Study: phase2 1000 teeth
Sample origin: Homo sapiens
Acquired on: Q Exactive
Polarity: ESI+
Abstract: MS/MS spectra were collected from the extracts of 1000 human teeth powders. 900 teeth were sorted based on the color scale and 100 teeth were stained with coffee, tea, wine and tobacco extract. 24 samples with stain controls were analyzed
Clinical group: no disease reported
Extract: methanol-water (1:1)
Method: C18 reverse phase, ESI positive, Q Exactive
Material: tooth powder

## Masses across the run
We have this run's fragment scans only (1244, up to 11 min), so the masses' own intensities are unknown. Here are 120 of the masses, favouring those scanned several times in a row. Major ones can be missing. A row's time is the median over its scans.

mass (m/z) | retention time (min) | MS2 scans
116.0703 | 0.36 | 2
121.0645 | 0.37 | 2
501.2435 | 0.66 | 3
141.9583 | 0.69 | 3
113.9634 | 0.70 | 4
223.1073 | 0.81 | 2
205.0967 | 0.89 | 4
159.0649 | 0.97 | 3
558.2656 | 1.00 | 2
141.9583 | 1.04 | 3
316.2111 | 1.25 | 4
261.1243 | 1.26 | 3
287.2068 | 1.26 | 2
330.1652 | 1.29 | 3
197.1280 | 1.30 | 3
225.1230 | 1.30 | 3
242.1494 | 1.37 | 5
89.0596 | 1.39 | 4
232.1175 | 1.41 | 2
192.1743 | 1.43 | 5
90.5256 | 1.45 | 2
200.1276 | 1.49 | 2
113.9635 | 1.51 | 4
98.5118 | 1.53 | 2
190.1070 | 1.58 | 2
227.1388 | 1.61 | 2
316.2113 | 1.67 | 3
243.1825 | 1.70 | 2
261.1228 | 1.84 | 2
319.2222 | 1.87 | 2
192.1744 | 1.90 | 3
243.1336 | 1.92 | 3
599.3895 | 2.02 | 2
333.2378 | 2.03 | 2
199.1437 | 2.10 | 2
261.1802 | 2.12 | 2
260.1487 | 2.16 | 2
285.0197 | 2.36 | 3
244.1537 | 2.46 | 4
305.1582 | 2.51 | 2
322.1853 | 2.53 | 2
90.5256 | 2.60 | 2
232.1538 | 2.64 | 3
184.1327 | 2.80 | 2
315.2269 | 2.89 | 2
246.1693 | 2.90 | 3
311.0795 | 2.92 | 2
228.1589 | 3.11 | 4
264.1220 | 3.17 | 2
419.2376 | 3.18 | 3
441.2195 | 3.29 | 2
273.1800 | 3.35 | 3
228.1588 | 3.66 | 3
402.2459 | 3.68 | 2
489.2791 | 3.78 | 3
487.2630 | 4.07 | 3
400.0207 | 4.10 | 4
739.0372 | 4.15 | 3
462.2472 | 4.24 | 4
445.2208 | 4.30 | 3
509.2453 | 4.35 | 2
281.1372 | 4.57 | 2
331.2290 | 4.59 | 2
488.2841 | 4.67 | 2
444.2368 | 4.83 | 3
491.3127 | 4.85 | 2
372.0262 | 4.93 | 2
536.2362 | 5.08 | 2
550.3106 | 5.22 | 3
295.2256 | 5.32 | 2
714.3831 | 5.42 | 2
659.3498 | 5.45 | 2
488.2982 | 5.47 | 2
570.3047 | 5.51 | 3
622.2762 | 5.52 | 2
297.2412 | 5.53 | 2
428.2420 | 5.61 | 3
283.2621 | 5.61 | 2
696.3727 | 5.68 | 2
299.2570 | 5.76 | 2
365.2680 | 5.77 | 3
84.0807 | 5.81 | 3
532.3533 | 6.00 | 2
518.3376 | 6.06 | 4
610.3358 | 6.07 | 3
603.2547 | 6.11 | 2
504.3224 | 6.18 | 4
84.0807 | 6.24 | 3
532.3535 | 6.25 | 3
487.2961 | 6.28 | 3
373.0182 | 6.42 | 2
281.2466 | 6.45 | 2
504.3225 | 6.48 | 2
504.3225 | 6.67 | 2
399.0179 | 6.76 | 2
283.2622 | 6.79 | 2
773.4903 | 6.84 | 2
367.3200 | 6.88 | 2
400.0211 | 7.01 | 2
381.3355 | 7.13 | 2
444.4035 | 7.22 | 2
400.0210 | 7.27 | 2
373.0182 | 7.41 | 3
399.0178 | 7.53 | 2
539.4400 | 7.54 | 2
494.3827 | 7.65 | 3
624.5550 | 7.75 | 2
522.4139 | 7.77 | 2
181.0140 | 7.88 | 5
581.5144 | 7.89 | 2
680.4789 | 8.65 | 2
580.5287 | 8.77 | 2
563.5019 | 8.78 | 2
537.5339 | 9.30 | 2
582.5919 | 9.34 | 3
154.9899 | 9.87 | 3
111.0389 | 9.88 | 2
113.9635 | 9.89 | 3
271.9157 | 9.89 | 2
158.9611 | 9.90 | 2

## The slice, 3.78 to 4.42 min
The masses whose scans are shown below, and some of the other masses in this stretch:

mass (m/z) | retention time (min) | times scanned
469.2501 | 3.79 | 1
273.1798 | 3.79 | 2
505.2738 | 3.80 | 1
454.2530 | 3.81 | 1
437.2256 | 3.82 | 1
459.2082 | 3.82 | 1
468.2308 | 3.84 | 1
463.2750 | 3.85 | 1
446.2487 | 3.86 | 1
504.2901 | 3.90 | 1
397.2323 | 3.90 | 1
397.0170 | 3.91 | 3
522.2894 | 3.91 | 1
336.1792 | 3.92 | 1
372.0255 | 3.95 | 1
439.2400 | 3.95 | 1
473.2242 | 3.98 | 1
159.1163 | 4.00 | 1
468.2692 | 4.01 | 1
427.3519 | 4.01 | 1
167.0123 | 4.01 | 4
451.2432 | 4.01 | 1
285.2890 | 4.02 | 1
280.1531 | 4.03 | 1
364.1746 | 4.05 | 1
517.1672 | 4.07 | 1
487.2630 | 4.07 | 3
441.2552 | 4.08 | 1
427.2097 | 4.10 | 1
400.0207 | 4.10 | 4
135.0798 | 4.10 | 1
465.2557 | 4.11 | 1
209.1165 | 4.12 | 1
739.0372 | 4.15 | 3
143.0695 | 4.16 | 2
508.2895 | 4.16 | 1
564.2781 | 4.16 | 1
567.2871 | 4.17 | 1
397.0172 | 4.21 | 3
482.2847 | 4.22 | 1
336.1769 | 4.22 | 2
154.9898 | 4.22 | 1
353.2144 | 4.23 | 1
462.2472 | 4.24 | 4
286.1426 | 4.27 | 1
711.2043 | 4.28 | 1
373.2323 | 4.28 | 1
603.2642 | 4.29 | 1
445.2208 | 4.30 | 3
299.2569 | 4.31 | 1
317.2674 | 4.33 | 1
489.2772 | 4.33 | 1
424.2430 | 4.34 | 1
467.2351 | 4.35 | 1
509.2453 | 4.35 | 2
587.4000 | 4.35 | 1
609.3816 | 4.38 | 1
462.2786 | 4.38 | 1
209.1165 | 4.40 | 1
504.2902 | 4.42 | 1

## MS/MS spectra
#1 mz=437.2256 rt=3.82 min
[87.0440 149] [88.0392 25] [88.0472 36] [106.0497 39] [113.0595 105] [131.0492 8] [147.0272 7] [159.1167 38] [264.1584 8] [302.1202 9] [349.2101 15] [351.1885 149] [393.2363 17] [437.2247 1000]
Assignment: Mass differences fit CO2 to 393.2363. Fragments with one fitting formula: 159.1167 C12H15+, 113.0595 C6H9O2+, 106.0497 C3H8NO3+, 88.0392 C3H6NO2+, 87.0440 C4H7O2+.

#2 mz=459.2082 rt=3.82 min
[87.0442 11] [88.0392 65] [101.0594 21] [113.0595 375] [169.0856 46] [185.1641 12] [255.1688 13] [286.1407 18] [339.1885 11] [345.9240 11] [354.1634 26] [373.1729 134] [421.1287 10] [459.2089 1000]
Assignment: Fragments with one fitting formula: 113.0595 C6H9O2+, 101.0594 C5H9O2+, 88.0392 C3H6NO2+.

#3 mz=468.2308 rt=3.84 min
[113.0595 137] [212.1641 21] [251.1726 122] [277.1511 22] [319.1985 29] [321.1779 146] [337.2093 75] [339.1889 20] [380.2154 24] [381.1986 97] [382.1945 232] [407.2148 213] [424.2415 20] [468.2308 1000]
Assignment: Ion C20H35N3NaO8+, likely [M+Na]+ of C20H35N3O8; structure open. Estimated probability 0.87. Likely class: Carboxylic acids and derivatives.
Peak formulas, by exact mass:
  468.2308 = C20H35N3NaO8+ (precursor)
  424.2415 = C19H35N3NaO6+ (CO2 lost)
  407.2148 = C19H32N2NaO6+ (CH3NO2 lost)
  382.1945 = C16H29N3NaO6+ (C4H6O2 lost)
  381.1986 = C17H30N2NaO6+ (C3H5NO2 lost)
  339.1889 = C15H28N2NaO5+
  337.2093 = C16H30N2NaO4+
  321.1779 = C15H26N2NaO4+
  319.1985 = C16H28N2NaO3+
  277.1511 = C13H22N2NaO3+
  251.1726 = C12H24N2NaO2+
  212.1641 = C12H22NO2+
  113.0595 = C6H9O2+

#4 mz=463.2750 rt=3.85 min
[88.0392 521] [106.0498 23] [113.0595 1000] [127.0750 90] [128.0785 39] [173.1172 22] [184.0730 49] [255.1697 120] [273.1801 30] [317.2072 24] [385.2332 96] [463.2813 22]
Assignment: Elutes with scan 3, and the two masses fit one molecule, C20H35N3O8, as [M+Na]+ there and [M+NH4]+ here. Going by this scan only: Fragments with one fitting formula: 127.0750 C7H11O2+, 113.0595 C6H9O2+, 88.0392 C3H6NO2+. Formula candidates: C20H39N4O8+, score 0.33.

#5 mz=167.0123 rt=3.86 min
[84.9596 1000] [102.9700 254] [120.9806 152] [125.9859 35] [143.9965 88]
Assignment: Reads as inorganic or metal-containing ion. Estimated probability 0.80.

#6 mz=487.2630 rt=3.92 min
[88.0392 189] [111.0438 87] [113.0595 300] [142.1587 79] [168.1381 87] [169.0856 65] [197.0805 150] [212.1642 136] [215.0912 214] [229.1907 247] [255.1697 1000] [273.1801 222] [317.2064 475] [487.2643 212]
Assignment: Tentative composition C23H39N2O9+. Estimated probability 0.51.
Peak formulas, by exact mass:
  487.2643 = C23H39N2O9+ (precursor)
  317.2064 = C15H29N2O5+
  273.1801 = C13H25N2O4+
  255.1697 = C13H23N2O3+
  229.1907 = C12H25N2O2+
  215.0912 = C10H15O5+
  212.1642 = C12H22NO2+
  197.0805 = C10H13O4+
  169.0856 = C9H13O3+
  168.1381 = C10H18NO+
  142.1587 = C9H20N+
  113.0595 = C6H9O2+
  111.0438 = C6H7O2+
  88.0392 = C3H6NO2+

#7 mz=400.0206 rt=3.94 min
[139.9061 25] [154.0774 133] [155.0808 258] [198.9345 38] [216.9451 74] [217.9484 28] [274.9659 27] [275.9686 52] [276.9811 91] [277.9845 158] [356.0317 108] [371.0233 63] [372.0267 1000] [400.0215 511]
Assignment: Mass differences fit CO to 372.0267, CO2 to 356.0317.

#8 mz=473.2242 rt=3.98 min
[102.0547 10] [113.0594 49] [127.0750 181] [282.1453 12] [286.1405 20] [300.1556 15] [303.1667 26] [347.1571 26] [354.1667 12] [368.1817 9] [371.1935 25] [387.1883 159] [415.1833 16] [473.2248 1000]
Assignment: Fragments with one fitting formula: 127.0750 C7H11O2+, 113.0594 C6H9O2+, 102.0547 C4H8NO2+. Formula candidates: C23H34N2NaO7+, score 0.45.

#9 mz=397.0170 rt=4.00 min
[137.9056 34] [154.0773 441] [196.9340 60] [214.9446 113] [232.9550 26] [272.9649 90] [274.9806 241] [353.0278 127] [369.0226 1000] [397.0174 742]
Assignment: Mass differences fit CO to 369.0226, CO2 to 353.0278. Formula candidates: C19H14BrN2O3+, score 0.32.

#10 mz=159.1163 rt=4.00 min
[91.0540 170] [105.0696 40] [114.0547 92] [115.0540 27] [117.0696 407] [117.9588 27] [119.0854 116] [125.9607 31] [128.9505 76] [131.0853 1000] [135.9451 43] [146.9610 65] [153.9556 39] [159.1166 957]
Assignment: Tentative composition C12H15+. Estimated probability 0.87.
Peak formulas, by exact mass:
  159.1166 = C12H15+ (precursor)
  131.0853 = C10H11+ (C2H4 lost)
  119.0854 = C9H11+ (C3H4 lost)
  117.0696 = C9H9+ (C3H6 lost)
  105.0696 = C8H9+ (C4H6 lost)
  91.0540 = C7H7+ (C5H8 lost)

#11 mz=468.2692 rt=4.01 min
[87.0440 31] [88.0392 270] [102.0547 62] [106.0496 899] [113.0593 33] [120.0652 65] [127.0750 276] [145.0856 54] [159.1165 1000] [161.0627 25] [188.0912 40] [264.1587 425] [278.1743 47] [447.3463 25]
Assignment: Formula candidates: C23H38N3O7+, score 0.68. The first would be C23H37N3O7 as [M+H]+. Assuming C23H38N3O7+: assigned ions: 278.1743 C16H24NO3+, 264.1587 C15H22NO3+, 188.0912 C8H14NO4+, 159.1165 C12H15+, 145.0856 C7H13O3+, 127.0750 C7H11O2+, 120.0652 C4H10NO3+, 106.0496 C3H8NO3+, 102.0547 C4H8NO2+, 88.0392 C3H6NO2+.

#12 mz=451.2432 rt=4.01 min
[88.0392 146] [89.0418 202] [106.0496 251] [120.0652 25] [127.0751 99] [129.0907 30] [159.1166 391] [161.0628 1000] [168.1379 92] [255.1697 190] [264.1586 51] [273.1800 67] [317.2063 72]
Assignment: Fragments with one fitting formula: 168.1379 C10H18NO+, 159.1166 C12H15+, 127.0751 C7H11O2+, 106.0496 C3H8NO3+, 88.0392 C3H6NO2+.

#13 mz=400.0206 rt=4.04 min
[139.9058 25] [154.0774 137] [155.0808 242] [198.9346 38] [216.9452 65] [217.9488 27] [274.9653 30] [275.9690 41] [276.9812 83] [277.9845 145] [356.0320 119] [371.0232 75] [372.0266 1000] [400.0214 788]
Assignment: Mass differences fit CO to 372.0266, CO2 to 356.0320.

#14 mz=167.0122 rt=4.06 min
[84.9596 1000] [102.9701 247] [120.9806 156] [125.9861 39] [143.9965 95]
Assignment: Reads as inorganic or metal-containing ion. Estimated probability 0.80.

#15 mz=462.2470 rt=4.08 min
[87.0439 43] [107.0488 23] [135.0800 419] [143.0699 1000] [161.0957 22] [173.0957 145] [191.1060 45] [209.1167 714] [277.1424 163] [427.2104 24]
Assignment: Ion C25H36NO7+, likely [M+NH4]+ of C25H32O7; structure open. Estimated probability 0.99. Likely class: Benzene and substituted derivatives.
Peak formulas, by exact mass:
  277.1424 = C16H21O4+
  209.1167 = C12H17O3+
  191.1060 = C12H15O2+
  173.0957 = C12H13O+
  143.0699 = C7H11O3+
  135.0800 = C9H11O+
  87.0439 = C4H7O2+
Chance of each structure for C25H32O7 [M+NH4]+:
  23% C=C(C)C(=O)OCC(O)COc1ccc(C(C)(C)c2ccc(OCC(O)CO)cc2)cc1 (in silico)
  77% not listed

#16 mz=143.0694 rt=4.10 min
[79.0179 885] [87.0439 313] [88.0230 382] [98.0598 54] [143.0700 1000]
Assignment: Composition C7H11O3+; not identified further. Possibly formed in the source. Estimated probability 0.98.
Peak formulas, by exact mass:
  143.0700 = C7H11O3+ (precursor)
  87.0439 = C4H7O2+ (C3H4O lost)
  79.0179 = C5H3O+

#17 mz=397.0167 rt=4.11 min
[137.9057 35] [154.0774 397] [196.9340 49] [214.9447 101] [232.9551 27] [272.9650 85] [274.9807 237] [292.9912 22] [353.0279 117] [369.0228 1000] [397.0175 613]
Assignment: Mass differences fit CO to 369.0228, CO2 to 353.0279. Formula candidates: C19H14BrN2O3+, score 0.23.

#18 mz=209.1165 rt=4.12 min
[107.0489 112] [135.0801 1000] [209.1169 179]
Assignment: Composition C12H17O3+; not identified further. Estimated probability 0.99.
Peak formulas, by exact mass:
  209.1169 = C12H17O3+ (precursor)
  135.0801 = C9H11O+ (C3H6O2 lost)
  107.0489 = C7H7O+

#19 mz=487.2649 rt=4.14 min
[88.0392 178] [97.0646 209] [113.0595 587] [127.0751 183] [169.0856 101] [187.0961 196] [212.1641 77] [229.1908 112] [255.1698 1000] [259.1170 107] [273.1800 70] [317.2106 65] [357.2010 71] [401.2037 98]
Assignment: Tentative composition C23H39N2O9+. Estimated probability 0.51.
Peak formulas, by exact mass:
  357.2010 = C17H29N2O6+
  317.2106 = C20H29O3+
  273.1800 = C13H25N2O4+
  259.1170 = C12H19O6+
  255.1698 = C13H23N2O3+
  229.1908 = C12H25N2O2+
  212.1641 = C12H22NO2+
  187.0961 = C9H15O4+
  169.0856 = C9H13O3+
  127.0751 = C7H11O2+
  113.0595 = C6H9O2+
  97.0646 = C6H9O+
  88.0392 = C3H6NO2+

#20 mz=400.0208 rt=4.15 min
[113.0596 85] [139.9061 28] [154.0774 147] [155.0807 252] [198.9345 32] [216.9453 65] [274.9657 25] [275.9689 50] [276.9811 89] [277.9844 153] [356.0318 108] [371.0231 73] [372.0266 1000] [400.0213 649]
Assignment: Mass differences fit CO to 372.0266, CO2 to 356.0318. Fragments with one fitting formula: 113.0596 C6H9O2+.

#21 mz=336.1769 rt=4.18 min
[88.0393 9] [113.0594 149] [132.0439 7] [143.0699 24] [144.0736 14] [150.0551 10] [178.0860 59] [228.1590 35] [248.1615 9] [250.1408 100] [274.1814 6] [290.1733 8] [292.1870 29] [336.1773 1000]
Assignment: Tentative composition C16H27NNaO5+. Estimated probability 0.57.
Peak formulas, by exact mass:
  336.1773 = C16H27NNaO5+ (precursor)
  292.1870 = C15H27NNaO3+ (CO2 lost)
  290.1733 = C15H25NNaO3+ (CH2O2 lost)
  250.1408 = C12H21NNaO3+ (C4H6O2 lost)
  248.1615 = C13H23NNaO2+ (C3H4O3 lost)
  228.1590 = C12H22NO3+
  178.0860 = C10H12NO2+
  150.0551 = C8H8NO2+
  143.0699 = C7H11O3+
  132.0439 = C8H6NO+
  113.0594 = C6H9O2+
  88.0393 = C3H6NO2+

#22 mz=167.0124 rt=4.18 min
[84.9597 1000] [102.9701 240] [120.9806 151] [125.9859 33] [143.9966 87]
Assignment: Reads as inorganic or metal-containing ion. Estimated probability 0.80.

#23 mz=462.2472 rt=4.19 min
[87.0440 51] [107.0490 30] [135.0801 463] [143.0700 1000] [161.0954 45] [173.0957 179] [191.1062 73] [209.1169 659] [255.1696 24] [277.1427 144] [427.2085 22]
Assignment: Ion C25H36NO7+, likely [M+NH4]+ of C25H32O7; structure open. Estimated probability 0.99. Likely class: Benzene and substituted derivatives.
Peak formulas, by exact mass:
  277.1427 = C16H21O4+
  209.1169 = C12H17O3+
  191.1062 = C12H15O2+
  173.0957 = C12H13O+
  161.0954 = C11H13O+
  143.0700 = C7H11O3+
  135.0801 = C9H11O+
  87.0440 = C4H7O2+
Chance of each structure for C25H32O7 [M+NH4]+:
  23% C=C(C)C(=O)OCC(O)COc1ccc(C(C)(C)c2ccc(OCC(O)CO)cc2)cc1 (in silico)
  77% not listed

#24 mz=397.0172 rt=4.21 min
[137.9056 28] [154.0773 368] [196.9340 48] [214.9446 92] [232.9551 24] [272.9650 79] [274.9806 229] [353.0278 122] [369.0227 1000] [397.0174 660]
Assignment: Mass differences fit CO to 369.0227, CO2 to 353.0278. Formula candidates: C19H14BrN2O3+, score 0.32.

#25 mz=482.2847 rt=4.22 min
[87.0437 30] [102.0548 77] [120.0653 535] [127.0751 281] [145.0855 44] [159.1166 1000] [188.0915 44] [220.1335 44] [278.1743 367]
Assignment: Formula candidates: C24H40N3O7+, score 0.54. The first would be C24H39N3O7 as [M+H]+. Assuming C24H40N3O7+: fragment formulas: 278.1743 C16H24NO3+, 220.1335 C13H18NO2+, 188.0915 C8H14NO4+, 159.1166 C12H15+, 145.0855 C7H13O3+, 127.0751 C7H11O2+, 120.0653 C4H10NO3+, 102.0548 C4H8NO2+.

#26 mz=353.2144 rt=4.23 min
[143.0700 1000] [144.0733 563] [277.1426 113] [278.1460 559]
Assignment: Tentative composition C19H30NO5+. The selected precursor is its M+1 isotope peak.

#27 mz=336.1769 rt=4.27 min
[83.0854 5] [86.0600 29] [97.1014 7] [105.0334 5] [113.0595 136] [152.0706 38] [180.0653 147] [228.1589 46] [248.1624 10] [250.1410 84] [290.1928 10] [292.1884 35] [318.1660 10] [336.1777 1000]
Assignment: Tentative composition C16H27NNaO5+. Estimated probability 0.70.
Peak formulas, by exact mass:
  336.1777 = C16H27NNaO5+ (precursor)
  318.1660 = C16H25NNaO4+ (H2O lost)
  292.1884 = C15H27NNaO3+ (CO2 lost)
  250.1410 = C12H21NNaO3+ (C4H6O2 lost)
  248.1624 = C13H23NNaO2+ (C3H4O3 lost)
  228.1589 = C12H22NO3+
  180.0653 = C9H10NO3+
  152.0706 = C8H10NO2+
  113.0595 = C6H9O2+
  97.1014 = C7H13+
  86.0600 = C4H8NO+
Chance of each structure for C16H27NO5 [M+Na]+:
  13% CC(C)(C)OC(=O)CC1CN(C(=O)OC(C)(C)C)CCC1=O
  87% not listed

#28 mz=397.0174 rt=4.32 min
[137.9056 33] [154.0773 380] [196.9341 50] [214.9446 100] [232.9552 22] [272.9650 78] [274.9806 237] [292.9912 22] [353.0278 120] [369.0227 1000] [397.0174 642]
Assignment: Mass differences fit CO to 369.0227, CO2 to 353.0278. Formula candidates: C19H14BrN2O3+, score 0.30.

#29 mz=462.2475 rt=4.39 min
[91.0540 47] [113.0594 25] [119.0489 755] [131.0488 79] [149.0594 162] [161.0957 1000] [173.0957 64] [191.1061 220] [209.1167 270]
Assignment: Ion C25H36NO7+, likely [M+NH4]+ of C25H32O7; structure open. Estimated probability 0.95.
Peak formulas, by exact mass:
  209.1167 = C12H17O3+
  191.1061 = C12H15O2+
  173.0957 = C12H13O+
  161.0957 = C11H13O+
  149.0594 = C9H9O2+
  131.0488 = C9H7O+
  119.0489 = C8H7O+
  91.0540 = C7H7+

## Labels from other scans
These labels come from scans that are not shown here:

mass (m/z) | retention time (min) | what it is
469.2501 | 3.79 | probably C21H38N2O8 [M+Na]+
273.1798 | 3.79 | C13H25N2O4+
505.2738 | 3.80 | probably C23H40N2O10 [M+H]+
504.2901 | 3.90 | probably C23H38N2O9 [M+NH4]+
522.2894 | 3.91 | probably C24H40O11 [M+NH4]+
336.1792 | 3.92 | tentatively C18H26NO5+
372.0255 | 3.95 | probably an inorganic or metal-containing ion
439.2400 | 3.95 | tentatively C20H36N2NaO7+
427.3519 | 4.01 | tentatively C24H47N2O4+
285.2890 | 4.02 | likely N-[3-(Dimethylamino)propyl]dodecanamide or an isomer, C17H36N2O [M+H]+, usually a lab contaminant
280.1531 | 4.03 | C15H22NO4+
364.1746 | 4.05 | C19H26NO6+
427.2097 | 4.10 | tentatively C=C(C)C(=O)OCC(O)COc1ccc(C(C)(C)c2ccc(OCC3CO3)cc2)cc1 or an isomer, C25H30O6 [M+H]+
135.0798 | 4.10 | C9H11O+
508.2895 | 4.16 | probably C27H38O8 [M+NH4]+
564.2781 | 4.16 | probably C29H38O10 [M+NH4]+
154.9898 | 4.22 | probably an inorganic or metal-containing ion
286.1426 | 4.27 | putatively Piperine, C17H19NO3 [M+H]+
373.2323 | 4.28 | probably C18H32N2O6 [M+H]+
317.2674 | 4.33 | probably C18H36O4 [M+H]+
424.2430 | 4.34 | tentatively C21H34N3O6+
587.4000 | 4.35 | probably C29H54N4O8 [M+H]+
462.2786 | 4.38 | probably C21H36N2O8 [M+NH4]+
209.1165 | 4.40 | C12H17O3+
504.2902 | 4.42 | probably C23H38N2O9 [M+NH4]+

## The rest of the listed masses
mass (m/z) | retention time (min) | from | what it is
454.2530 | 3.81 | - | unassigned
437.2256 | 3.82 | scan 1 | unassigned
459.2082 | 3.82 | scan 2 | unassigned
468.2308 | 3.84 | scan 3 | probably C20H35N3O8 [M+Na]+
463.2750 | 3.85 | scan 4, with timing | probably [M+NH4]+ of the molecule that gives 468.2308 (C20H35N3O8)
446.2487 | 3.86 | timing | probably [M+H]+ of the molecule that gives 468.2308 (C20H35N3O8)
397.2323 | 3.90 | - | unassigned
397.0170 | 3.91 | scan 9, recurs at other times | unassigned (perhaps background, or a peak's tail)
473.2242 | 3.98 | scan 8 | unassigned
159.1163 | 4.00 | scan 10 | tentatively C12H15+
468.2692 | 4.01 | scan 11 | unassigned
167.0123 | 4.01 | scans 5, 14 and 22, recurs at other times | probably an inorganic or metal-containing ion (perhaps background, or a peak's tail)
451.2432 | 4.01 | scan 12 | unassigned
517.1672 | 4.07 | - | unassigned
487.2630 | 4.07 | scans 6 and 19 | tentatively C23H39N2O9+
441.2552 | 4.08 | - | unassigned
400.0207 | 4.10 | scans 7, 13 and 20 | unassigned
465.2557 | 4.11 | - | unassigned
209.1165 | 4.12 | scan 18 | C12H17O3+
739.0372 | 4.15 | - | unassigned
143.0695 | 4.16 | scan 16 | C7H11O3+
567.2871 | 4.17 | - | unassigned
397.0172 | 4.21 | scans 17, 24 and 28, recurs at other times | unassigned (perhaps background, or a peak's tail)
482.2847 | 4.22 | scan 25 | unassigned
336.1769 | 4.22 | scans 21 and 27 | tentatively C16H27NNaO5+
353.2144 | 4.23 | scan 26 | perhaps an isotope peak of C19H30NO5+
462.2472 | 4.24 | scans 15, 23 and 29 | probably C25H32O7 [M+NH4]+
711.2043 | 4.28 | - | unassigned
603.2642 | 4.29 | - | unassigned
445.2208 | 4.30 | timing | probably [M+H]+ of the molecule that gives 462.2472 (C25H32O7)
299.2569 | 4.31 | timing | probably [M+H-H2O]+ of the molecule that gives 317.2674 (C18H36O4)
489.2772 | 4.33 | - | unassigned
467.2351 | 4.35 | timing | probably [M+Na]+ of the molecule that gives 462.2786 (C21H36N2O8)
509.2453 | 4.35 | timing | probably [M+Na]+ of the molecule that gives 504.2902 (C23H38N2O9)
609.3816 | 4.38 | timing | probably [M+Na]+ of the molecule that gives 587.4000 (C29H54N4O8)

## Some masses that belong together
- At 3.84 min, 3 masses probably come from one molecule, C20H35N3O8: 468.2308 [M+Na]+, 446.2487 [M+H]+ and 463.2750 [M+NH4]+.
- At 4.24 min, 2 masses probably come from one molecule, C25H32O7: 462.2472 [M+NH4]+ and 445.2208 [M+H]+.
- At 4.33 min, 2 masses probably come from one molecule, C18H36O4: 317.2674 [M+H]+ and 299.2569 [M+H-H2O]+.
- At 4.35 min, 2 masses probably come from one molecule, C29H54N4O8: 587.4000 [M+H]+ and 609.3816 [M+Na]+.
- At 4.38 min, 2 masses probably come from one molecule, C21H36N2O8: 462.2786 [M+NH4]+ and 467.2351 [M+Na]+.
- At 4.42 min, 2 masses probably come from one molecule, C23H38N2O9: 504.2902 [M+NH4]+ and 509.2453 [M+Na]+.